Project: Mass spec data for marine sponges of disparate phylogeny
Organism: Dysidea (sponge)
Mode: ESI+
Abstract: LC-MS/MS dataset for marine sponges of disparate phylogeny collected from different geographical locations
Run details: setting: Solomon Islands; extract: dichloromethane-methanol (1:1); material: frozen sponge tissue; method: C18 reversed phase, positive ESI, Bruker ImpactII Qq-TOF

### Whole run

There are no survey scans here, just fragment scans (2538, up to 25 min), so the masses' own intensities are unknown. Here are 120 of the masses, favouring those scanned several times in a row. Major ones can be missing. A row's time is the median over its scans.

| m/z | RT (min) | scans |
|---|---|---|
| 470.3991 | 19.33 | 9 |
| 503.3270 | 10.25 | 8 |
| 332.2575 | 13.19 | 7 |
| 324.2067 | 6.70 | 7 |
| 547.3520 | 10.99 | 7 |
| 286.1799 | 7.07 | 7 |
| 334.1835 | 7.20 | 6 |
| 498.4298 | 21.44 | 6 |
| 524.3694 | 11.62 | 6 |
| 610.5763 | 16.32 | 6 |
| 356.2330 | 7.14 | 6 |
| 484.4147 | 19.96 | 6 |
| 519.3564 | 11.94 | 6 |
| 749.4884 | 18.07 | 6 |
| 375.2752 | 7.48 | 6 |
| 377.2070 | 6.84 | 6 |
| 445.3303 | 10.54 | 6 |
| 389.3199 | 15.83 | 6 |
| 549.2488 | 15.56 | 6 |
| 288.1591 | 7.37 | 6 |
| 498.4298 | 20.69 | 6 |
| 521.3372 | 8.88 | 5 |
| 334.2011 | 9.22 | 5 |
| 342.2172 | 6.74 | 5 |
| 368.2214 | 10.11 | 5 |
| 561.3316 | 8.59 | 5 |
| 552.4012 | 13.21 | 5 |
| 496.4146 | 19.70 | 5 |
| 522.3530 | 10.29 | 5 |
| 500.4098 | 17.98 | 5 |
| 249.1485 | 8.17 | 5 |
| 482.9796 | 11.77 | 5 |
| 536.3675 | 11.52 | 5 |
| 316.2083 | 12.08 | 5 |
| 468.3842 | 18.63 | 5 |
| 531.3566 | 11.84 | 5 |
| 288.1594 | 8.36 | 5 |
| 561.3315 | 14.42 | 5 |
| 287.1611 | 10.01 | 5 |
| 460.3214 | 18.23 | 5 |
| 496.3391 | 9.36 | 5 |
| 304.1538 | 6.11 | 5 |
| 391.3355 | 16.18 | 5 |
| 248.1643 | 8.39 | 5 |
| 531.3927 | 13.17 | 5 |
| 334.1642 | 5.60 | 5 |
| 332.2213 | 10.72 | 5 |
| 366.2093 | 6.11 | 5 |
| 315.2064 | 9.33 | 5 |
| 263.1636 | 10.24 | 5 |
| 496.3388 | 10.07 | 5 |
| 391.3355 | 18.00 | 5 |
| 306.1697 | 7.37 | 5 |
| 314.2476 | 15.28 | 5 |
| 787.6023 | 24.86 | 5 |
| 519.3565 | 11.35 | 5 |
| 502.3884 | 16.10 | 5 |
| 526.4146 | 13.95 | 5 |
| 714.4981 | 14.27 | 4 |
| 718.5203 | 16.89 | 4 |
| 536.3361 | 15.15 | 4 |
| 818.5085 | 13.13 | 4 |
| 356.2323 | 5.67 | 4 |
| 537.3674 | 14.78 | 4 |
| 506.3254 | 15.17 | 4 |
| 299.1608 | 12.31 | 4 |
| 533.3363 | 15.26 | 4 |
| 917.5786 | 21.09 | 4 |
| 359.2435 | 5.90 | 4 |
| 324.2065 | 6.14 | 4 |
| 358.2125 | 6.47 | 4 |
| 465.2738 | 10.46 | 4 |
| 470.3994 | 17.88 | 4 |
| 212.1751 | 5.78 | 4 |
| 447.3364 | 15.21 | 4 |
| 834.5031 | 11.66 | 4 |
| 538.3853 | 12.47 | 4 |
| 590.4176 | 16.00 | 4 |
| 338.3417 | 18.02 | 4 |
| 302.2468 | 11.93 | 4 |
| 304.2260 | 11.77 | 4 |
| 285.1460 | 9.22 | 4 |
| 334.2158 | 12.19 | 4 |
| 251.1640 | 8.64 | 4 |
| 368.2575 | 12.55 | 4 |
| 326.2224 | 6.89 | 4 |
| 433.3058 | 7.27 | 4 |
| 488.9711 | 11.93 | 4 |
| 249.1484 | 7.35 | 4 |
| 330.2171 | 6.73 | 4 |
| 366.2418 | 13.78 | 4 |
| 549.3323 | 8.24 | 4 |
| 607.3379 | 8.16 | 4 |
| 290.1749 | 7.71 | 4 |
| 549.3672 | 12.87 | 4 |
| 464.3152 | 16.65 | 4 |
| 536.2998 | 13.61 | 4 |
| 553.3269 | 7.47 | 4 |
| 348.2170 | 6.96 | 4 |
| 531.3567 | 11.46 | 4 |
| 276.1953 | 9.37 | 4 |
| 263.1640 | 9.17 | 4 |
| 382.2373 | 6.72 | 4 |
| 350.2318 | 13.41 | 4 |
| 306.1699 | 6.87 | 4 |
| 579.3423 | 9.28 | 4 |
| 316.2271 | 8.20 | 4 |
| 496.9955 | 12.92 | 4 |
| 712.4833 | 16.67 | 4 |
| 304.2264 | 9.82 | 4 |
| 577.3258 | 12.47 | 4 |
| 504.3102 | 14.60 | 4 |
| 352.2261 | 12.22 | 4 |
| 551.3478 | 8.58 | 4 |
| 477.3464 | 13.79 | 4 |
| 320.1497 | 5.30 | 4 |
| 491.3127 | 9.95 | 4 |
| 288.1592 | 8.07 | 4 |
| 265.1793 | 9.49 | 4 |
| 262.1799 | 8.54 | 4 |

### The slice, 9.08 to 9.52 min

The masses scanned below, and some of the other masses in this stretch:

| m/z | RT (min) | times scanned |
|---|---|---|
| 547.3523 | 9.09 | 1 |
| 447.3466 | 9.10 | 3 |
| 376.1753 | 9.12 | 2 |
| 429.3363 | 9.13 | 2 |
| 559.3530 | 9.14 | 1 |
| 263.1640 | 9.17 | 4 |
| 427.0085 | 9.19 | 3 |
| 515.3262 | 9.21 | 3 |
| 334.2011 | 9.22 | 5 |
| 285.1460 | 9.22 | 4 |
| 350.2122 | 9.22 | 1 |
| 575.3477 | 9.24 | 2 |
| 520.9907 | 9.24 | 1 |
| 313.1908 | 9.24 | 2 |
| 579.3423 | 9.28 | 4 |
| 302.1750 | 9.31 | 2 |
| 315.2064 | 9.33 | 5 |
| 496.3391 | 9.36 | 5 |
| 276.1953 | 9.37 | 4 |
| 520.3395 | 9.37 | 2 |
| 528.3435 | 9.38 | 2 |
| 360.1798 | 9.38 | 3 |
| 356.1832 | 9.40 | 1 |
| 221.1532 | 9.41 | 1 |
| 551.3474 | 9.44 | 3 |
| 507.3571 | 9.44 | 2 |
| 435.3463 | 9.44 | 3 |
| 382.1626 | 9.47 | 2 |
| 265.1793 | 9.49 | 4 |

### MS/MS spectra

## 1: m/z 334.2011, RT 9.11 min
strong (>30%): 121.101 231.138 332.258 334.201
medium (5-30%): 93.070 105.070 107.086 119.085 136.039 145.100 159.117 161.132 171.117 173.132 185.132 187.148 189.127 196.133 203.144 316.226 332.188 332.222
Ion formula probably C19H28NO4+.
Peak formulas, by exact mass: 334.201: C19H28NO4+ (precursor); 231.138: C15H19O2+; 203.144: C14H19O+; 196.133: C11H18NO2+; 189.127: C13H17O+; 187.148: C14H19+; 185.132: C14H17+; 173.132: C13H17+; 171.117: C13H15+; 161.132: C12H17+; 159.117: C12H15+; 145.100: C11H13+; 136.039: C7H6NO2+; 119.085: C9H11+; 107.086: C8H11+; 105.070: C8H9+; 93.070: C7H9+
Candidates for C19H24O4 [M+NH4]+, with the chance of each: C=C1C(=O)OC2CC3(C)CC(OC(=O)C4CC4)CC(=C)C3CC12: 8%; C=C1C(=O)OC2CC3(C)CCC(OC(=O)C4CC4)C(=C)C3CC12: 7%; C=C1C(=O)OC2C1CCC(C)=C1CCC(C)(OC(=O)C=CC)C12: 3%; none of these: 82%

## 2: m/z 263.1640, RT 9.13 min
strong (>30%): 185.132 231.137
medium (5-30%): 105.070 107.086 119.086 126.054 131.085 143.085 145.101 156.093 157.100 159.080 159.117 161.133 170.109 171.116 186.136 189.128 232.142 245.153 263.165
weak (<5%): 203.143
The ion is C16H23O3+.
Peak formulas, by exact mass: 263.165: C16H23O3+ (precursor); 245.153: C16H21O2+ (loss of H2O); 231.137: C15H19O2+ (loss of CH4O); 203.143: C14H19O+ (loss of C2H4O2); 189.128: C13H17O+ (loss of C3H6O2); 185.132: C14H17+ (loss of C2H6O3); 171.116: C13H15+ (loss of C3H8O3); 161.133: C12H17+; 159.117: C12H15+; 159.080: C11H11O+; 157.100: C12H13+; 145.101: C11H13+; 143.085: C11H11+; 131.085: C10H11+; 119.086: C9H11+; 107.086: C8H11+; 105.070: C8H9+

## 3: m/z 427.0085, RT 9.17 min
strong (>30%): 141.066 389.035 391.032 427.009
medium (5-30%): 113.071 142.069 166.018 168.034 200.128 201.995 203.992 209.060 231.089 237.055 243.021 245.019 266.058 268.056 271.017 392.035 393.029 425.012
Losses from the precursor: HCl to 391.032. Fragments with one fitting formula: 141.066 C6H9N2O2+, 113.071 C5H9N2O+.

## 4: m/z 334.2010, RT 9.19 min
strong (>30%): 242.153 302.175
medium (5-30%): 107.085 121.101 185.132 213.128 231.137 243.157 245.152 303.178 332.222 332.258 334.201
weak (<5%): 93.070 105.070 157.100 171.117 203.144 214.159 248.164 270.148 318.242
Likely formula C19H27NO4 ([M+H]+, ion C19H28NO4+).
Peak formulas, by exact mass: 334.201: C19H28NO4+ (precursor); 302.175: C18H24NO3+ (loss of CH4O); 248.164: C15H22NO2+ (loss of C4H6O2); 245.152: C16H21O2+ (loss of C3H7NO2); 242.153: C16H20NO+ (loss of C3H8O3); 231.137: C15H19O2+; 214.159: C15H20N+; 213.128: C15H17O+; 185.132: C14H17+; 171.117: C13H15+; 107.085: C8H11+; 105.070: C8H9+

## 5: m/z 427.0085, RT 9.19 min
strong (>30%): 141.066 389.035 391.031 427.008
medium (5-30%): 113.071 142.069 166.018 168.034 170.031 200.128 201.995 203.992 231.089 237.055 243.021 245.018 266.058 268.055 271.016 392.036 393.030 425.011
Losses from the precursor: HCl to 391.031. Fragments with one fitting formula: 141.066 C6H9N2O2+, 113.071 C5H9N2O+.

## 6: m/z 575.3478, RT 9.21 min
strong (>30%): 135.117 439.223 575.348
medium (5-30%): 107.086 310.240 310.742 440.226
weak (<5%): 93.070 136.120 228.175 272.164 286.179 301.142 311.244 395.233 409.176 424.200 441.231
Tentative formulas, best first: C35H47N2O5+, score 0.14. Fragments with one fitting formula: 107.086 C8H11+.

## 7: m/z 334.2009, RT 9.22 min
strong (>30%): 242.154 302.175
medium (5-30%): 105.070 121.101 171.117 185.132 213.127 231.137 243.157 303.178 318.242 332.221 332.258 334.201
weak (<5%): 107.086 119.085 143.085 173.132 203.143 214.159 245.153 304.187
Likely formula C19H27NO4 ([M+H]+, ion C19H28NO4+).
Peak formulas, by exact mass: 334.201: C19H28NO4+ (precursor); 302.175: C18H24NO3+ (loss of CH4O); 245.153: C16H21O2+ (loss of C3H7NO2); 242.154: C16H20NO+ (loss of C3H8O3); 231.137: C15H19O2+; 214.159: C15H20N+; 213.127: C15H17O+; 203.143: C14H19O+; 185.132: C14H17+; 173.132: C13H17+; 171.117: C13H15+; 143.085: C11H11+; 119.085: C9H11+; 107.086: C8H11+; 105.070: C8H9+

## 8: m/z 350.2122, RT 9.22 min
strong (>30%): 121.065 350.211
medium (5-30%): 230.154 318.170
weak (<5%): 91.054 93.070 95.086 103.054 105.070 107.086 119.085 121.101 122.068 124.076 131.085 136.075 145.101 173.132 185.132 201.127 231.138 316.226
Tentative formulas, best first: C23H28NO2+, score 0.27. Fragments with one fitting formula: 173.132 C13H17+, 136.075 C8H10NO+, 121.065 C8H9O+, 105.070 C8H9+, 103.054 C8H7+, 93.070 C7H9+, 91.054 C7H7+.

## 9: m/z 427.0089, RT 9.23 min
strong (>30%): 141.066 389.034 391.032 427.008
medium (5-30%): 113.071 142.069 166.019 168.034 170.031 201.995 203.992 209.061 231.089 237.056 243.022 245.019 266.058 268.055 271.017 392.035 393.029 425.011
Losses from the precursor: HCl to 391.032. Fragments with one fitting formula: 141.066 C6H9N2O2+, 113.071 C5H9N2O+.

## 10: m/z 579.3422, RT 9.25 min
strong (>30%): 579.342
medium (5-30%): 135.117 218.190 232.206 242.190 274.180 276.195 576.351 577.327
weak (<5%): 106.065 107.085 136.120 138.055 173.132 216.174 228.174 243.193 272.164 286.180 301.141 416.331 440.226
Fragments with one fitting formula: 173.132 C13H17+, 138.055 C7H8NO2+, 107.085 C8H11+, 106.065 C7H8N+.

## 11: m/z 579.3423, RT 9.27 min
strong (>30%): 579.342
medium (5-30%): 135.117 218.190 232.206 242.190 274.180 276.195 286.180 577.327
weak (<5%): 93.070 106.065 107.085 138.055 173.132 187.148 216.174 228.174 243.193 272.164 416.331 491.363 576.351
Tentative formulas, best first: C34H47N2O6+, score 0.36. Fragments with one fitting formula: 173.132 C13H17+, 138.055 C7H8NO2+, 107.085 C8H11+, 106.065 C7H8N+, 93.070 C7H9+.

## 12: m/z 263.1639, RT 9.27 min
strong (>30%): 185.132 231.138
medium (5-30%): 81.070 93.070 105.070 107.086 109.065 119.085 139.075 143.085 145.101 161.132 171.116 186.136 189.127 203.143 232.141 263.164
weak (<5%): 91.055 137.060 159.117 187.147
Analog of parthenolide (C=C1C(=O)OC2C1CCC(C)=CCCC1(C)OC21); mass difference +14.0157, +CH2. (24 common, 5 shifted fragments) Ion C16H23O3+, neutral C16H22O3. The scaffold is a hypothesis.
Peak formulas, by exact mass: 263.164: C16H23O3+ (precursor); 231.138: C15H19O2+ (loss of CH4O); 203.143: C14H19O+ (loss of C2H4O2); 189.127: C13H17O+ (loss of C3H6O2); 187.147: C14H19+ (loss of C2H4O3); 185.132: C14H17+ (loss of C2H6O3); 171.116: C13H15+ (loss of C3H8O3); 161.132: C12H17+; 159.117: C12H15+; 145.101: C11H13+; 143.085: C11H11+; 137.060: C8H9O2+; 119.085: C9H11+; 109.065: C7H9O+; 107.086: C8H11+; 105.070: C8H9+; 93.070: C7H9+; 91.055: C7H7+; 81.070: C6H9+

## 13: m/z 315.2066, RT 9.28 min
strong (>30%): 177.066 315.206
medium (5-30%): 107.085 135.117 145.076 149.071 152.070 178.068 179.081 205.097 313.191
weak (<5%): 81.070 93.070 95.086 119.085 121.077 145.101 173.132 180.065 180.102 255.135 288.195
Ion formula probably C19H27N2O2+.
Peak formulas, by exact mass: 315.206: C19H27N2O2+ (precursor); 288.195: C18H26NO2+ (loss of HCN); 205.097: C11H13N2O2+; 180.102: C10H14NO2+; 179.081: C9H11N2O2+; 177.066: C9H9N2O2+; 152.070: C8H10NO2+; 149.071: C8H9N2O+; 145.101: C11H13+; 145.076: C9H9N2+; 119.085: C9H11+; 107.085: C8H11+; 95.086: C7H11+; 93.070: C7H9+; 81.070: C6H9+

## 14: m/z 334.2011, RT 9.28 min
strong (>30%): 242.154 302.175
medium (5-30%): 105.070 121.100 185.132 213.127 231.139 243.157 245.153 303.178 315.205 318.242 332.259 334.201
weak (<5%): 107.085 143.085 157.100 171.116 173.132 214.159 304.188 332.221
Likely formula C19H27NO4 ([M+H]+, ion C19H28NO4+).
Peak formulas, by exact mass: 334.201: C19H28NO4+ (precursor); 302.175: C18H24NO3+ (loss of CH4O); 245.153: C16H21O2+ (loss of C3H7NO2); 242.154: C16H20NO+ (loss of C3H8O3); 231.139: C15H19O2+; 214.159: C15H20N+; 213.127: C15H17O+; 185.132: C14H17+; 173.132: C13H17+; 171.116: C13H15+; 157.100: C12H13+; 107.085: C8H11+; 105.070: C8H9+

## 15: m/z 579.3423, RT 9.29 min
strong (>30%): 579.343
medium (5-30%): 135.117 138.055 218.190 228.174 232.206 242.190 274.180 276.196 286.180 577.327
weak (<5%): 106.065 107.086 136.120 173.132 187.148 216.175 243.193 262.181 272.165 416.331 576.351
Tentative formulas, best first: C34H47N2O6+, score 0.37. Fragments with one fitting formula: 173.132 C13H17+, 138.055 C7H8NO2+, 107.086 C8H11+, 106.065 C7H8N+.

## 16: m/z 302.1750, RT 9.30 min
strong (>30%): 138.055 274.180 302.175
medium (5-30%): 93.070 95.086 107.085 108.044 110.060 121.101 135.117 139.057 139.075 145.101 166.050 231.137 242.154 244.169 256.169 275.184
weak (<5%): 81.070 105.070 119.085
The ion is C18H24NO3+.
Peak formulas, by exact mass: 302.175: C18H24NO3+ (precursor); 274.180: C17H24NO2+ (loss of CO); 256.169: C17H22NO+ (loss of CH2O2); 244.169: C16H22NO+ (loss of C2H2O2); 242.154: C16H20NO+ (loss of C2H4O2); 231.137: C15H19O2+ (loss of C3H5NO); 166.050: C8H8NO3+; 145.101: C11H13+; 139.075: C8H11O2+; 138.055: C7H8NO2+; 119.085: C9H11+; 110.060: C6H8NO+; 108.044: C6H6NO+; 107.085: C8H11+; 105.070: C8H9+; 95.086: C7H11+; 93.070: C7H9+; 81.070: C6H9+

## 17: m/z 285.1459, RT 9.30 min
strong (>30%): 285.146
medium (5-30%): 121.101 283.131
The ion is C16H22NaO3+. Another ion of the same compound would help confirm this.

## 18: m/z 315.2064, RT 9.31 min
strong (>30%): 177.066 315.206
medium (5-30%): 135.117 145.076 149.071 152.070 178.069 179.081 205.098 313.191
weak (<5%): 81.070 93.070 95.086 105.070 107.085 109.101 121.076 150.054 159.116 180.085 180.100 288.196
Ion formula probably C19H27N2O2+.
Peak formulas, by exact mass: 315.206: C19H27N2O2+ (precursor); 288.196: C18H26NO2+ (loss of HCN); 179.081: C9H11N2O2+; 177.066: C9H9N2O2+; 152.070: C8H10NO2+; 150.054: C8H8NO2+; 149.071: C8H9N2O+; 145.076: C9H9N2+; 121.076: C7H9N2+; 109.101: C8H13+; 107.085: C8H11+; 105.070: C8H9+; 95.086: C7H11+; 93.070: C7H9+; 81.070: C6H9+

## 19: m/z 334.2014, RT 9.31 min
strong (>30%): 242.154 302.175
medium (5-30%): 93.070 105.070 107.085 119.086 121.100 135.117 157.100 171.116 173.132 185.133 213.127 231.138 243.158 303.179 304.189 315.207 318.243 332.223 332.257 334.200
Likely formula C19H27NO4 ([M+H]+, ion C19H28NO4+).
Peak formulas, by exact mass: 334.200: C19H28NO4+ (precursor); 304.189: C18H26NO3+ (loss of CH2O); 302.175: C18H24NO3+ (loss of CH4O); 242.154: C16H20NO+ (loss of C3H8O3); 231.138: C15H19O2+; 213.127: C15H17O+; 185.133: C14H17+; 173.132: C13H17+; 171.116: C13H15+; 119.086: C9H11+; 107.085: C8H11+; 105.070: C8H9+; 93.070: C7H9+

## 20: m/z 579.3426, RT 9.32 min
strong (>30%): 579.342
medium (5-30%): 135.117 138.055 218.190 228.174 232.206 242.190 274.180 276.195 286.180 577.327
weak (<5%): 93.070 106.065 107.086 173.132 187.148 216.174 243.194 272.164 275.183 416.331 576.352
Tentative formulas, best first: C34H47N2O6+, score 0.22. Fragments with one fitting formula: 173.132 C13H17+, 138.055 C7H8NO2+, 107.086 C8H11+, 106.065 C7H8N+, 93.070 C7H9+.

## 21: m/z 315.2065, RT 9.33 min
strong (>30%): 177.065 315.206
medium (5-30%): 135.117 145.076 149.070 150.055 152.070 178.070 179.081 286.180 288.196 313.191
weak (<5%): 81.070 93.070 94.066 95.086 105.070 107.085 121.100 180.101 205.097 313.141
Ion formula probably C19H27N2O2+.
Peak formulas, by exact mass: 315.206: C19H27N2O2+ (precursor); 288.196: C18H26NO2+ (loss of HCN); 286.180: C18H24NO2+ (loss of CH3N); 205.097: C11H13N2O2+; 180.101: C10H14NO2+; 179.081: C9H11N2O2+; 177.065: C9H9N2O2+; 152.070: C8H10NO2+; 150.055: C8H8NO2+; 149.070: C8H9N2O+; 145.076: C9H9N2+; 107.085: C8H11+; 105.070: C8H9+; 95.086: C7H11+; 93.070: C7H9+; 81.070: C6H9+

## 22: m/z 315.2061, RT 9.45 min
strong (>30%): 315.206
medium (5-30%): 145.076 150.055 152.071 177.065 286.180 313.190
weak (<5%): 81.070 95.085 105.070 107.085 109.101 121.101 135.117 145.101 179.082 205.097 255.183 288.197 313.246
C19H27N2O2+ fits the precursor's mass; [M+H]+ of C19H26N2O2. Structure not assigned.
Peak formulas, by exact mass: 315.206: C19H27N2O2+ (precursor); 288.197: C18H26NO2+ (loss of HCN); 286.180: C18H24NO2+ (loss of CH3N); 205.097: C11H13N2O2+; 179.082: C9H11N2O2+; 177.065: C9H9N2O2+; 152.071: C8H10NO2+; 150.055: C8H8NO2+; 145.101: C11H13+; 145.076: C9H9N2+; 109.101: C8H13+; 107.085: C8H11+; 105.070: C8H9+; 95.085: C7H11+; 81.070: C6H9+

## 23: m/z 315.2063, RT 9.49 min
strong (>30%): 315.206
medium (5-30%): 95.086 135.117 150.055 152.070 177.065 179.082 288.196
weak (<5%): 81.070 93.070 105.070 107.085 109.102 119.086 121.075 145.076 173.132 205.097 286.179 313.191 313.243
Tentative formulas, best first: C19H27N2O2+, score 0.69. The first would be C19H26N2O2 as [M+H]+. Under C19H27N2O2+: fragment formulas: 288.196 C18H26NO2+, 286.179 C18H24NO2+, 205.097 C11H13N2O2+, 179.082 C9H11N2O2+, 177.065 C9H9N2O2+, 173.132 C13H17+, 152.070 C8H10NO2+, 150.055 C8H8NO2+, 145.076 C9H9N2+, 121.075 C7H9N2+, 119.086 C9H11+, 109.102 C8H13+, 107.085 C8H11+, 105.070 C8H9+, 95.086 C7H11+, 93.070 C7H9+, 81.070 C6H9+. Losses from the precursor: HCN to 288.196.

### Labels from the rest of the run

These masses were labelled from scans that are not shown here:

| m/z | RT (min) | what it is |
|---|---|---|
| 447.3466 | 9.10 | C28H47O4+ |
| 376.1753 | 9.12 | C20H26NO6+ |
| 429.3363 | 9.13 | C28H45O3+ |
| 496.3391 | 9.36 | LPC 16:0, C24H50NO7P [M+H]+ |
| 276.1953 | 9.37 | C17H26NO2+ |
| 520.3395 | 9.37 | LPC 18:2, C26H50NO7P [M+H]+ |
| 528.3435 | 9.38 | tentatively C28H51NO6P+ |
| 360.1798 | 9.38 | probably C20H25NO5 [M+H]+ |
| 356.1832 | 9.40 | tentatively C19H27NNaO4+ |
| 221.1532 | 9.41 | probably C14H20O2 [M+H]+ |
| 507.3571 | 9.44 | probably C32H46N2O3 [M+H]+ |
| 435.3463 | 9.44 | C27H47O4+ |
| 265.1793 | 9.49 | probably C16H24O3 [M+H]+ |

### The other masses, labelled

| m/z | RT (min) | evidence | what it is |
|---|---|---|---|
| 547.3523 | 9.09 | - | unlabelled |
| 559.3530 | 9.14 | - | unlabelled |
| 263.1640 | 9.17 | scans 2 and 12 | C16H23O3+ |
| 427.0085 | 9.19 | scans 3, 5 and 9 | unlabelled |
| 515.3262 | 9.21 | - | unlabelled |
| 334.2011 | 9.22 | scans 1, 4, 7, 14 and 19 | probably C19H27NO4 [M+H]+ |
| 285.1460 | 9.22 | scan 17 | probably C16H22NaO3+ |
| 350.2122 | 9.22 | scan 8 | unlabelled |
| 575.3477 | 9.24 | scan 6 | unlabelled |
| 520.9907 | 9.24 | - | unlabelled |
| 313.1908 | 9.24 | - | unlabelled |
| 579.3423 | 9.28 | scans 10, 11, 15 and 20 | unlabelled |
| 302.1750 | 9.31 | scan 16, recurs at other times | C18H24NO3+ (perhaps background, or a peak's tail) |
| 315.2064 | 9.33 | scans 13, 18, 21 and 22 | probably C19H26N2O2 [M+H]+ |
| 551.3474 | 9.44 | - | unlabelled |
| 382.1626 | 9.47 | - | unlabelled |